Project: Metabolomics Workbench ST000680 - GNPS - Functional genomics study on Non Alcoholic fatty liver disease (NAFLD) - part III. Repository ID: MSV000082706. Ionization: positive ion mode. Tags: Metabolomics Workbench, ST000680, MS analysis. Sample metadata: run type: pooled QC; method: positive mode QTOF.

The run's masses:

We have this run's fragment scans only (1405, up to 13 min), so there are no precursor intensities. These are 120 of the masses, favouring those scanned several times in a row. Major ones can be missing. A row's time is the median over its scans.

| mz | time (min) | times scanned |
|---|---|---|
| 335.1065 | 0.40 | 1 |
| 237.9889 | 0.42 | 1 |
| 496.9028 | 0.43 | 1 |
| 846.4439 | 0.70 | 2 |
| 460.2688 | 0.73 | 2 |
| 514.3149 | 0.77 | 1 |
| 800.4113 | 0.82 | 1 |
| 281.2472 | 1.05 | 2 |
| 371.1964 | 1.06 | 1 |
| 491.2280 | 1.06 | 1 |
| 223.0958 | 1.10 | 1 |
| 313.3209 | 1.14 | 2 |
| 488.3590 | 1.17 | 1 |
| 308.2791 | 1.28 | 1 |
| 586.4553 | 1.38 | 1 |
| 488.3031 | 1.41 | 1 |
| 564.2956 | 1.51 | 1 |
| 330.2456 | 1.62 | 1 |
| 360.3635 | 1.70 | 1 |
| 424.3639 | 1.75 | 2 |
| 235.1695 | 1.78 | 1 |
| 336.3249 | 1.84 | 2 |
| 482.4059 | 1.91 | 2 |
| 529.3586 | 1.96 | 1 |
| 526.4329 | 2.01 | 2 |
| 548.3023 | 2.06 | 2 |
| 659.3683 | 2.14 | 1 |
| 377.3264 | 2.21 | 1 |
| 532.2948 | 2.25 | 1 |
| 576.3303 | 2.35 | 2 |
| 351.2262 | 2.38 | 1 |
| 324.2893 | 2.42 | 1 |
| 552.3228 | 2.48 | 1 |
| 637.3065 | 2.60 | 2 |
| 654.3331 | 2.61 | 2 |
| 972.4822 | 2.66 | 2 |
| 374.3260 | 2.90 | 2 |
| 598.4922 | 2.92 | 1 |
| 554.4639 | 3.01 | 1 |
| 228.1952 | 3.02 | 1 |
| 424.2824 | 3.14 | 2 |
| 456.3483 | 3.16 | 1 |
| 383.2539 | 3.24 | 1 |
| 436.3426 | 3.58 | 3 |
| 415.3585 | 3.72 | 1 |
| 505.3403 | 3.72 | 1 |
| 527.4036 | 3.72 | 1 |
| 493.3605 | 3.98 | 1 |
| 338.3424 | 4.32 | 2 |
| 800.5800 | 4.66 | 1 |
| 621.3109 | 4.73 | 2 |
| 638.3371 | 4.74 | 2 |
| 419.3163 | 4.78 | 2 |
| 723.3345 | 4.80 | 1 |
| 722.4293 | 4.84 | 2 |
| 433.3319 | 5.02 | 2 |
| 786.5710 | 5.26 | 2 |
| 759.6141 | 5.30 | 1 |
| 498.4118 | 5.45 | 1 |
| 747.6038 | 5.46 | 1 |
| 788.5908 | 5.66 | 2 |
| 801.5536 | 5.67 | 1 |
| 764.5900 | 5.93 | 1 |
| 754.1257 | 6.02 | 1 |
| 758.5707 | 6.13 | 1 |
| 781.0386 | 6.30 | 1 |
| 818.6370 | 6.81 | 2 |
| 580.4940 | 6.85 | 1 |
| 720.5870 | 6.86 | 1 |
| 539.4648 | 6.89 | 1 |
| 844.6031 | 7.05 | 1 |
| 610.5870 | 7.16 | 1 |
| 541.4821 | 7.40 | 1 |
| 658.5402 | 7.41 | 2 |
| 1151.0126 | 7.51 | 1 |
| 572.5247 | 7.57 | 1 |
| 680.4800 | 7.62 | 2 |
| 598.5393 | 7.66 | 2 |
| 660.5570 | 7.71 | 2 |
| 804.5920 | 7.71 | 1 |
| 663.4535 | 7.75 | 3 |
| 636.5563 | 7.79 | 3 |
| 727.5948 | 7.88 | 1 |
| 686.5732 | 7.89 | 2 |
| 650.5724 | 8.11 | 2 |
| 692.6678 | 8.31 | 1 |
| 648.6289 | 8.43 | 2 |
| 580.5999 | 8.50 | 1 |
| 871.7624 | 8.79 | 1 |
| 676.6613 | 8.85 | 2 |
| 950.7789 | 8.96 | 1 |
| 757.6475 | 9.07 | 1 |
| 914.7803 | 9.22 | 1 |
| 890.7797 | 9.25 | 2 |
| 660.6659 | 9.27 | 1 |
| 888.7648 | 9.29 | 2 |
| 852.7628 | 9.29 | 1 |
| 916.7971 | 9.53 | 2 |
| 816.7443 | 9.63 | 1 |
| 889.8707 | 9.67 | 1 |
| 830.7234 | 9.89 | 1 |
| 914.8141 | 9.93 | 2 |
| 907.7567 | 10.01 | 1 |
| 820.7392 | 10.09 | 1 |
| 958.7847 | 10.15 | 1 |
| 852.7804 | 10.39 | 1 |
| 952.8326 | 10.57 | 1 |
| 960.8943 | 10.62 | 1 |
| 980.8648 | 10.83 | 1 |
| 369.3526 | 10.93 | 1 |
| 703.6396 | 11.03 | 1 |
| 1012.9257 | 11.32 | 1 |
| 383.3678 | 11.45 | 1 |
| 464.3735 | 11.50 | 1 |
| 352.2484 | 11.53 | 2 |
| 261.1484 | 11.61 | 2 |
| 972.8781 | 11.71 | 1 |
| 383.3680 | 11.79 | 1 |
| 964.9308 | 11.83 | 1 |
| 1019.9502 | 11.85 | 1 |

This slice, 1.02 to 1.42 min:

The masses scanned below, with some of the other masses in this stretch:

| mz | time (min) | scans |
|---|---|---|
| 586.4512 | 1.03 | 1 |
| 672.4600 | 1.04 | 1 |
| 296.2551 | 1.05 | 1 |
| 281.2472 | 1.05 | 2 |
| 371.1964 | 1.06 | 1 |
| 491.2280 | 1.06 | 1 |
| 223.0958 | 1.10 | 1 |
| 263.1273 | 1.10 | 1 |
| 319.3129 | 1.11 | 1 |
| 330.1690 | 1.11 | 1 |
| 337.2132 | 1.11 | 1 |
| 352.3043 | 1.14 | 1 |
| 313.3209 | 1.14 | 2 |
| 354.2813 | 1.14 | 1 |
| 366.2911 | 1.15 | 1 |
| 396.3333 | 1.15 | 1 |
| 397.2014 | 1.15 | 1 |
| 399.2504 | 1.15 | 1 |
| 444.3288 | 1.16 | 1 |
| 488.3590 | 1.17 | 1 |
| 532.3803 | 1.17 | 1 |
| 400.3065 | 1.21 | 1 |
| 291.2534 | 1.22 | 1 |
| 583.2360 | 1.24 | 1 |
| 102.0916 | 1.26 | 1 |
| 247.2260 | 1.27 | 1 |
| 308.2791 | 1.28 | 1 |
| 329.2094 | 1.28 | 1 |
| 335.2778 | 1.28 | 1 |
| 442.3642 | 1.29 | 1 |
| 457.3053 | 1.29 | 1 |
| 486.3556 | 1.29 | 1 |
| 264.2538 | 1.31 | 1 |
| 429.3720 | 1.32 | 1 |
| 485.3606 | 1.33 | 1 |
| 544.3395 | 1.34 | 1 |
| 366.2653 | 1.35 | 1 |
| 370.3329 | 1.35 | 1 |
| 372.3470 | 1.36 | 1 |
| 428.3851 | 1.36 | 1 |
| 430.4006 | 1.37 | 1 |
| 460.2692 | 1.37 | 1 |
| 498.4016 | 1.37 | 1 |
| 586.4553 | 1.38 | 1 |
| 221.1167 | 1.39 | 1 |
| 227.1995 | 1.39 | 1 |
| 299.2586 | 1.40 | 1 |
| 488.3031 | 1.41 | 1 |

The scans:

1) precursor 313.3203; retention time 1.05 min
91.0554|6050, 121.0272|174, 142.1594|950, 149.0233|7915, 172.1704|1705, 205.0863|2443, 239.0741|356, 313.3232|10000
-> Best ion formula, uncertain: C19H41N2O+. This scan alone may not settle the call.

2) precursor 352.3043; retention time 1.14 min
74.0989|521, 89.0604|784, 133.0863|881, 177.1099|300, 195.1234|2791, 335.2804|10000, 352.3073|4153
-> C18H42NO5+; most likely C18H38O5 as [M+NH4]+. No structure assigned. Confidence 0.92.
Peak assignments: 352.3073 = precursor | 335.2804 = C18H39O5+ loss of NH3 | 195.1234 = C8H19O5+
Structure candidates for C18H38O5 [M+NH4]+, most likely first: 2-[2-[2-(2-decoxyethoxy)ethoxy]ethoxy]ethanol, CCCCCCCCCCOCCOCCOCCOCCO 0.49 | 2-[2-[2-[2-(8-methylnonoxy)ethoxy]ethoxy]ethoxy]ethanol, CC(C)CCCCCCCOCCOCCOCCOCCO 0.04 | none of these 0.47

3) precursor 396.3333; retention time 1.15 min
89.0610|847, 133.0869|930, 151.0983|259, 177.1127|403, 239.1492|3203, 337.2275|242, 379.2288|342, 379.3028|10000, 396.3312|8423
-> Best ion formula, uncertain: C20H46NO6+. This scan alone may not settle the call.

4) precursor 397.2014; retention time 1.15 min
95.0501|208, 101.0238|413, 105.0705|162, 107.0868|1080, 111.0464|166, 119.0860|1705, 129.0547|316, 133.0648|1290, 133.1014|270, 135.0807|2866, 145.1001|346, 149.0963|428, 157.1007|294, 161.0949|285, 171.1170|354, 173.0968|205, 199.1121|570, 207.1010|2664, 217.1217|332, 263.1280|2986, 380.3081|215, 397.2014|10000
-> Best ion formula, uncertain: C24H29O5+. Confidence 0.58.
Peak assignments: 397.2014 = precursor | 263.1280 = C15H19O4+ | 217.1217 = C14H17O2+ | 207.1010 = C12H15O3+ | 199.1121 = C14H15O+ | 173.0968 = C12H13O+ | 171.1170 = C13H15+ | 157.1007 = C12H13+ | 149.0963 = C10H13O+ | 135.0807 = C9H11O+ | 133.1014 = C10H13+ | 133.0648 = C9H9O+ | 129.0547 = C6H9O3+ | 119.0860 = C9H11+ | 105.0705 = C8H9+ | 101.0238 = C4H5O3+ | 95.0501 = C6H7O+
Structure candidates for C24H30O6 [M+H-H2O]+, most likely first: Dimethyldibenzylidene sorbitol, Cc1ccc(C2OC3COC(c4ccc(C)c(C)c4)OC3C(C(O)CO)O2)cc1C 0.10 | Cc1cc(C)cc(C2OC3COC(c4cc(C)cc(C)c4)OC3C(C(O)CO)O2)c1 0.03 | none of these 0.87

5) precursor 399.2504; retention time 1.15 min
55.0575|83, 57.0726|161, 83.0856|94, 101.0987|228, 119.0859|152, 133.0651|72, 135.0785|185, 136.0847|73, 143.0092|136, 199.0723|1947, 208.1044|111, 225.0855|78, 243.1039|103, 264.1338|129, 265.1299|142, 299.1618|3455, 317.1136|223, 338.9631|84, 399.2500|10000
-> Putatively Tri(butoxyethyl)phosphate (C18H39O7P, [M+H]+): CCCCOCCOP(=O)(OCCOCCCC)OCCOCCCC Ambiguous: CCCCOC(C)OP(=O)(OC(C)OCCCC)OC(C)OCCCC fits too.
Peak assignments: 399.2500 = precursor | 299.1618 = C12H28O6P+ | 199.0723 = C6H16O5P+ | 83.0856 = C6H11+

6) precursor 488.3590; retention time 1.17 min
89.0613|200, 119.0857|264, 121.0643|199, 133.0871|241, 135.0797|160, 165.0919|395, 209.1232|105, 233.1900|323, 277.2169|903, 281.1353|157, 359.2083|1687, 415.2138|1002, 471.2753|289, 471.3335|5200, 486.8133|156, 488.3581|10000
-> [M+NH4]+ of C26H46O7, probably CC(C)(C)CC(C)(C)c1ccc(OCCOCCOCCOCCOCCOCCO)cc1. Confidence 0.72. Class: Benzene and substituted derivatives. This scan alone may not settle the call.
Peak assignments: 488.3581 = precursor | 471.3335 = C26H47O7+ loss of NH3 | 359.2083 = C18H31O7+ | 233.1900 = C16H25O+ | 165.0919 = C10H13O2+ | 119.0857 = C9H11+
Structure candidates for C26H46O7 [M+NH4]+, most likely first: CC(C)(C)CC(C)(C)c1ccc(OCCOCCOCCOCCOCCOCCO)cc1 0.72 | none of these 0.28

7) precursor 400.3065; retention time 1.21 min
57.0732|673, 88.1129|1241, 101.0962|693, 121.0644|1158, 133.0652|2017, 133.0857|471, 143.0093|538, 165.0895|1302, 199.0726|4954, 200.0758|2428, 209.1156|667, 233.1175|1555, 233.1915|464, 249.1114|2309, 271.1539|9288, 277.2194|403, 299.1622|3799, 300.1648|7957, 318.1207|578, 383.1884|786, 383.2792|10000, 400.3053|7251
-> [M+NH4]+ of C22H38O5; best candidate, uncertain: Triton X-45(n=4), CC(C)(C)CC(C)(C)c1ccc(OCCOCCOCCOCCO)cc1.

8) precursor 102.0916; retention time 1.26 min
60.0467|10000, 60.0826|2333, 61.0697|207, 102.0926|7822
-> Best ion formula, uncertain: C5H12NO+.

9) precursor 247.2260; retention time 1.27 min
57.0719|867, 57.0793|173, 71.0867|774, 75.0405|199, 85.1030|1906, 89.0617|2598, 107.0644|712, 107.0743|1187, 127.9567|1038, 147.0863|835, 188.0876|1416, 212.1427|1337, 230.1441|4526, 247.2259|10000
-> Best ion formula, uncertain: C14H31O3+. This scan alone may not settle the call.

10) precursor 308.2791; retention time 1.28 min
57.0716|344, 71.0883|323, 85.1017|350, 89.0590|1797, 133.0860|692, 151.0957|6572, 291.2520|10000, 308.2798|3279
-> Best ion formula, uncertain: C16H38NO4+. Confidence 0.69.
Peak assignments: 308.2798 = precursor | 291.2520 = C16H35O4+ loss of NH3 | 151.0957 = C6H15O4+
Structure candidates for C16H34O4 [M+NH4]+, most likely first: 2-[2-(2-decoxyethoxy)ethoxy]ethanol, CCCCCCCCCCOCCOCCOCCO 0.20 | 2-[2-[2-(3-methylnonoxy)ethoxy]ethoxy]ethanol, CCCCCCC(C)CCOCCOCCOCCO 0.04 | 2-[2-[2-(8-methylnonoxy)ethoxy]ethoxy]ethanol, CC(C)CCCCCCCOCCOCCOCCO 0.04 | 2-[2-[2-(2-methylnonoxy)ethoxy]ethoxy]ethanol, CCCCCCCC(C)COCCOCCOCCO 0.03 | none of these 0.69

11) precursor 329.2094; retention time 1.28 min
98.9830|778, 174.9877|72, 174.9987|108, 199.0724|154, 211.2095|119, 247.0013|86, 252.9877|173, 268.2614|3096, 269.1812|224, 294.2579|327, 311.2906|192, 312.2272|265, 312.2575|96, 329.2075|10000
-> Best ion formula, uncertain: C16H34KO4+. Another ion of the same compound would help confirm this.

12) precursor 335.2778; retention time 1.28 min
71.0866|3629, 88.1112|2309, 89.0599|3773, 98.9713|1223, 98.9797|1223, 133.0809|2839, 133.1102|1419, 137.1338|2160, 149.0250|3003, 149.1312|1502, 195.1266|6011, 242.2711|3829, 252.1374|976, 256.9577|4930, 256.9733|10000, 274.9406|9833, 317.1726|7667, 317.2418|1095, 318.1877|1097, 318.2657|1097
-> Best ion formula, uncertain: C18H39O5+. This scan alone may not settle the call.

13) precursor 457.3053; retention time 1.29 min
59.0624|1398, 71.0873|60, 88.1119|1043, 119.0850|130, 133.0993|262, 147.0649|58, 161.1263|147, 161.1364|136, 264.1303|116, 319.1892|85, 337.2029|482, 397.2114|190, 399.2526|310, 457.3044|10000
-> Small ions: 119.0850 C9H11+, 88.1119 C5H14N+.

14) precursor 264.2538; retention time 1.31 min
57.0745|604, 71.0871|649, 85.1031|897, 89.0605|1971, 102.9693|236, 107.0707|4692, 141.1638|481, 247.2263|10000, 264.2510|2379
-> C14H34NO3+; most likely C14H30O3 as [M+NH4]+. No structure assigned. Confidence 0.93.
Peak assignments: 264.2510 = precursor | 247.2263 = C14H31O3+ loss of NH3 | 141.1638 = C10H21+ | 107.0707 = C4H11O3+
Structure candidates for C14H30O3 [M+NH4]+, most likely first: 2-(2-decoxyethoxy)ethanol, CCCCCCCCCCOCCOCCO 0.42 | 2-[2-(8-methylnonoxy)ethoxy]ethanol, CC(C)CCCCCCCOCCOCCO 0.05 | 2-[2-(3-methylnonoxy)ethoxy]ethanol, CCCCCCC(C)CCOCCOCCO 0.04 | 2-[2-(7-methylnonoxy)ethoxy]ethanol, CCC(C)CCCCCCOCCOCCO 0.03 | none of these 0.46

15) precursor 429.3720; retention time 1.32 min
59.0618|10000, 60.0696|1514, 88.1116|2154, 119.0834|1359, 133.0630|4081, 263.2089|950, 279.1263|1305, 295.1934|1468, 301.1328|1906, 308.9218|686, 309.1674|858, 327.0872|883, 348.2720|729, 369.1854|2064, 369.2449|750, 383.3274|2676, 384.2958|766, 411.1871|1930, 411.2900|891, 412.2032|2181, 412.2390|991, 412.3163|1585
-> Small ions: 88.1116 C5H14N+.

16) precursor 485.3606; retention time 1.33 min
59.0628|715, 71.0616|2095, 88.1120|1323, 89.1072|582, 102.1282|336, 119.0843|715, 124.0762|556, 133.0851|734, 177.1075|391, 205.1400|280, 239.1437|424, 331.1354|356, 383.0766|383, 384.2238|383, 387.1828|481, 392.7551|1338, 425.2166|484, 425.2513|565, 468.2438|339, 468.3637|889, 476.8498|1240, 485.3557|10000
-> Small ions: 124.0762 C7H10NO+, 102.1282 C6H16N+, 89.1072 C4H13N2+, 88.1120 C5H14N+.

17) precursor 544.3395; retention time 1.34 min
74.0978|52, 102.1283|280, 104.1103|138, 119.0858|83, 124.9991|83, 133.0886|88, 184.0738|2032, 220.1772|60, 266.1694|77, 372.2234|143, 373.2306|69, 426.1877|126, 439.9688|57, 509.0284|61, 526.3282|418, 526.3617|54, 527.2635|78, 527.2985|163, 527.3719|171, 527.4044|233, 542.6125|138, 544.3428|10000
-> Probably LPC 20:4, C28H50NO7P, as [M+H]+. Confidence 0.73.
Peak assignments: 544.3428 = precursor | 526.3282 = C28H49NO6P+ loss of H2O | 184.0738 = C5H15NO4P+ | 124.9991 = C2H6O4P+ | 119.0858 = C9H11+ | 102.1283 = C6H16N+

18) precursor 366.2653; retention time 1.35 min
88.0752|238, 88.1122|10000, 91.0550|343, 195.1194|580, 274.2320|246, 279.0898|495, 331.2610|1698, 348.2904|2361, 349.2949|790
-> Best ion formula, uncertain: C21H36NO4+. This scan alone may not settle the call. Confidence 0.70.
Peak assignments: 88.1122 = C5H14N+

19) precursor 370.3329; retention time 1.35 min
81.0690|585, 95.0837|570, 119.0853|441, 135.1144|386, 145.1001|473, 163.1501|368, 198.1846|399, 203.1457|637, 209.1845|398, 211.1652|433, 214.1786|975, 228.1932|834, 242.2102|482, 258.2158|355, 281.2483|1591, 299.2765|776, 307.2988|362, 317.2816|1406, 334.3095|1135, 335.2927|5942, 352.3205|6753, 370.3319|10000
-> C22H44NO3+; most likely C22H43NO3 as [M+H]+. No structure assigned. Confidence 0.78.
Peak assignments: 370.3319 = precursor | 352.3205 = C22H42NO2+ loss of H2O | 335.2927 = C22H39O2+ loss of H2O + NH3 | 334.3095 = C22H40NO+ loss of 2 H2O | 307.2988 = C21H39O+ loss of CH5NO2 | 281.2483 = C18H33O2+ loss of C4H11NO | 242.2102 = C14H28NO2+ | 198.1846 = C12H24NO+ | 119.0853 = C9H11+ | 81.0690 = C6H9+

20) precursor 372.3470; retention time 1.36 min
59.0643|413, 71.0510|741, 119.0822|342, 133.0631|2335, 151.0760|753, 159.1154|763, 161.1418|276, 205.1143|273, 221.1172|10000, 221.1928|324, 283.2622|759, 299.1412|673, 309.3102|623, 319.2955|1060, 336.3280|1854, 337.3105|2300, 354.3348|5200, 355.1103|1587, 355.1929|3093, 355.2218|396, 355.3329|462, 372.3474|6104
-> Best ion formula, uncertain: C22H46NO3+. This scan alone may not settle the call.

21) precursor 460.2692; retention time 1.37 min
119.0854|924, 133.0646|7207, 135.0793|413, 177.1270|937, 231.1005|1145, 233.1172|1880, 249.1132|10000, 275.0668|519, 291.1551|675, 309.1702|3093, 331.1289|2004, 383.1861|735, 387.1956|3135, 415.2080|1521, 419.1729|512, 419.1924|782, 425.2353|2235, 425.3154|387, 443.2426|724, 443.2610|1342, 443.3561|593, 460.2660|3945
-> C26H38NO6+; most likely C26H34O6 as [M+NH4]+. No structure assigned. Confidence 0.80.
Peak assignments: 460.2660 = precursor | 443.2426 = C26H35O6+ loss of NH3 | 383.1861 = C23H27O5+ | 309.1702 = C17H25O5+ | 249.1132 = C14H17O4+ | 233.1172 = C14H17O3+ | 231.1005 = C14H15O3+ | 177.1270 = C12H17O+ | 133.0646 = C9H9O+ | 119.0854 = C9H11+

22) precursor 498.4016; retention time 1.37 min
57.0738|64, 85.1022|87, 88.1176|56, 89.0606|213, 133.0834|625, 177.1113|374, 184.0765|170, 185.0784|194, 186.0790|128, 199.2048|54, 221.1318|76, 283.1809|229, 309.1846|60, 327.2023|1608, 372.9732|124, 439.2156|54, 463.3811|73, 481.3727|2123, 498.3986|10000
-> C25H56NO8+; most likely C25H52O8 as [M+NH4]+. No structure assigned. Confidence 0.96. Class: Organooxygen compounds.
Peak assignments: 498.3986 = precursor | 481.3727 = C25H53O8+ loss of NH3 | 327.2023 = C14H31O8+ | 177.1113 = C8H17O4+ | 89.0606 = C4H9O2+

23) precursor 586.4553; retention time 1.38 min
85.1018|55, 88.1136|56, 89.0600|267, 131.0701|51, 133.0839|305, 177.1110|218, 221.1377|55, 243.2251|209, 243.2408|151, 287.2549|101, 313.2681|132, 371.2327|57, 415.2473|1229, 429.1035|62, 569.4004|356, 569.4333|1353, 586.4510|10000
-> Composition C29H64NO10+; not identified further. This scan alone may not settle the call.

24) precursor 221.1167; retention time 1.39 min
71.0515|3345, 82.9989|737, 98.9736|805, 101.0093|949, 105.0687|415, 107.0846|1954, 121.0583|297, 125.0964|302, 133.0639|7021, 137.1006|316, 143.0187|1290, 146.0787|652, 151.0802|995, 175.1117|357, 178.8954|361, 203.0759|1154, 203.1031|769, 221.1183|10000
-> Composition C13H17O3+; not identified further. This scan alone may not settle the call.

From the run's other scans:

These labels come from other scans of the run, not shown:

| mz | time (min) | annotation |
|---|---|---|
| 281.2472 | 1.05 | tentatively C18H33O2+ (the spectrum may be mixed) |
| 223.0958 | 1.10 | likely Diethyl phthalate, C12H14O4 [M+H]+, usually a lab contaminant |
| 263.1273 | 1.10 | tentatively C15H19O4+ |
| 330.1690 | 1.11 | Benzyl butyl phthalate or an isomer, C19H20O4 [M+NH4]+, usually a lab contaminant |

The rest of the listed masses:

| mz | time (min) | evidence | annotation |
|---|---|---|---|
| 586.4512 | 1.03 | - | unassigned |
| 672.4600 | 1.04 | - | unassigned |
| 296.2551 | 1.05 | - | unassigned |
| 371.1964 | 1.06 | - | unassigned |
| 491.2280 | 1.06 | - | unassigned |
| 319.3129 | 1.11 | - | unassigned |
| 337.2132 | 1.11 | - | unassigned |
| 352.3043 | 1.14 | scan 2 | probably C18H38O5 [M+NH4]+ |
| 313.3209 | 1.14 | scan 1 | tentatively C19H41N2O+ |
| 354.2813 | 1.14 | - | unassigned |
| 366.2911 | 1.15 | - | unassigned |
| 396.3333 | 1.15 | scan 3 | tentatively C20H46NO6+ |
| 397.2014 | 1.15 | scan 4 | tentatively C24H29O5+ |
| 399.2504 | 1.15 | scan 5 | putatively Tri(butoxyethyl)phosphate or an isomer, C18H39O7P [M+H]+, usually a lab contaminant |
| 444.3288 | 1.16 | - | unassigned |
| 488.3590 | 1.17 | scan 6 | likely CC(C)(C)CC(C)(C)c1ccc(OCCOCCOCCOCCOCCOCCO)cc1, C26H46O7 [M+NH4]+, usually a lab contaminant |
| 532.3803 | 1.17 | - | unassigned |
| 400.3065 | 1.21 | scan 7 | tentatively Triton X-45(n=4), C22H38O5 [M+NH4]+, usually a lab contaminant |
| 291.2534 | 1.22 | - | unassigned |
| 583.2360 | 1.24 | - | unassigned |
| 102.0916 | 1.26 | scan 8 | tentatively C5H12NO+ |
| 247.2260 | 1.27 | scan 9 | tentatively C14H31O3+ |
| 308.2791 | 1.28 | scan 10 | tentatively C16H38NO4+ |
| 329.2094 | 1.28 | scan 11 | tentatively C16H34KO4+ |
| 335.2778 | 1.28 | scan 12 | tentatively C18H39O5+ |
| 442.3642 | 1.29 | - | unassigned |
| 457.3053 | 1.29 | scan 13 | unassigned |
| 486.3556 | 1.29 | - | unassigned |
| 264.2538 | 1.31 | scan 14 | probably C14H30O3 [M+NH4]+ |
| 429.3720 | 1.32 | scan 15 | unassigned |
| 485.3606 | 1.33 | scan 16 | unassigned |
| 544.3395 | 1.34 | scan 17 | likely LPC 20:4, C28H50NO7P [M+H]+ |
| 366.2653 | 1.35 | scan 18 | tentatively C21H36NO4+ |
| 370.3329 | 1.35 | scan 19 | probably C22H43NO3 [M+H]+ |
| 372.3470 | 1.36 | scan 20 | tentatively C22H46NO3+ |
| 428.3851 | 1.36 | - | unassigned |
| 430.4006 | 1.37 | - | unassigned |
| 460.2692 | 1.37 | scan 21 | probably C26H34O6 [M+NH4]+ |
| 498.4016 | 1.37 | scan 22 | probably C25H52O8 [M+NH4]+ |
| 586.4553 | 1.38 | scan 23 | probably C29H64NO10+ |
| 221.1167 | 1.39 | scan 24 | probably C13H17O3+ |
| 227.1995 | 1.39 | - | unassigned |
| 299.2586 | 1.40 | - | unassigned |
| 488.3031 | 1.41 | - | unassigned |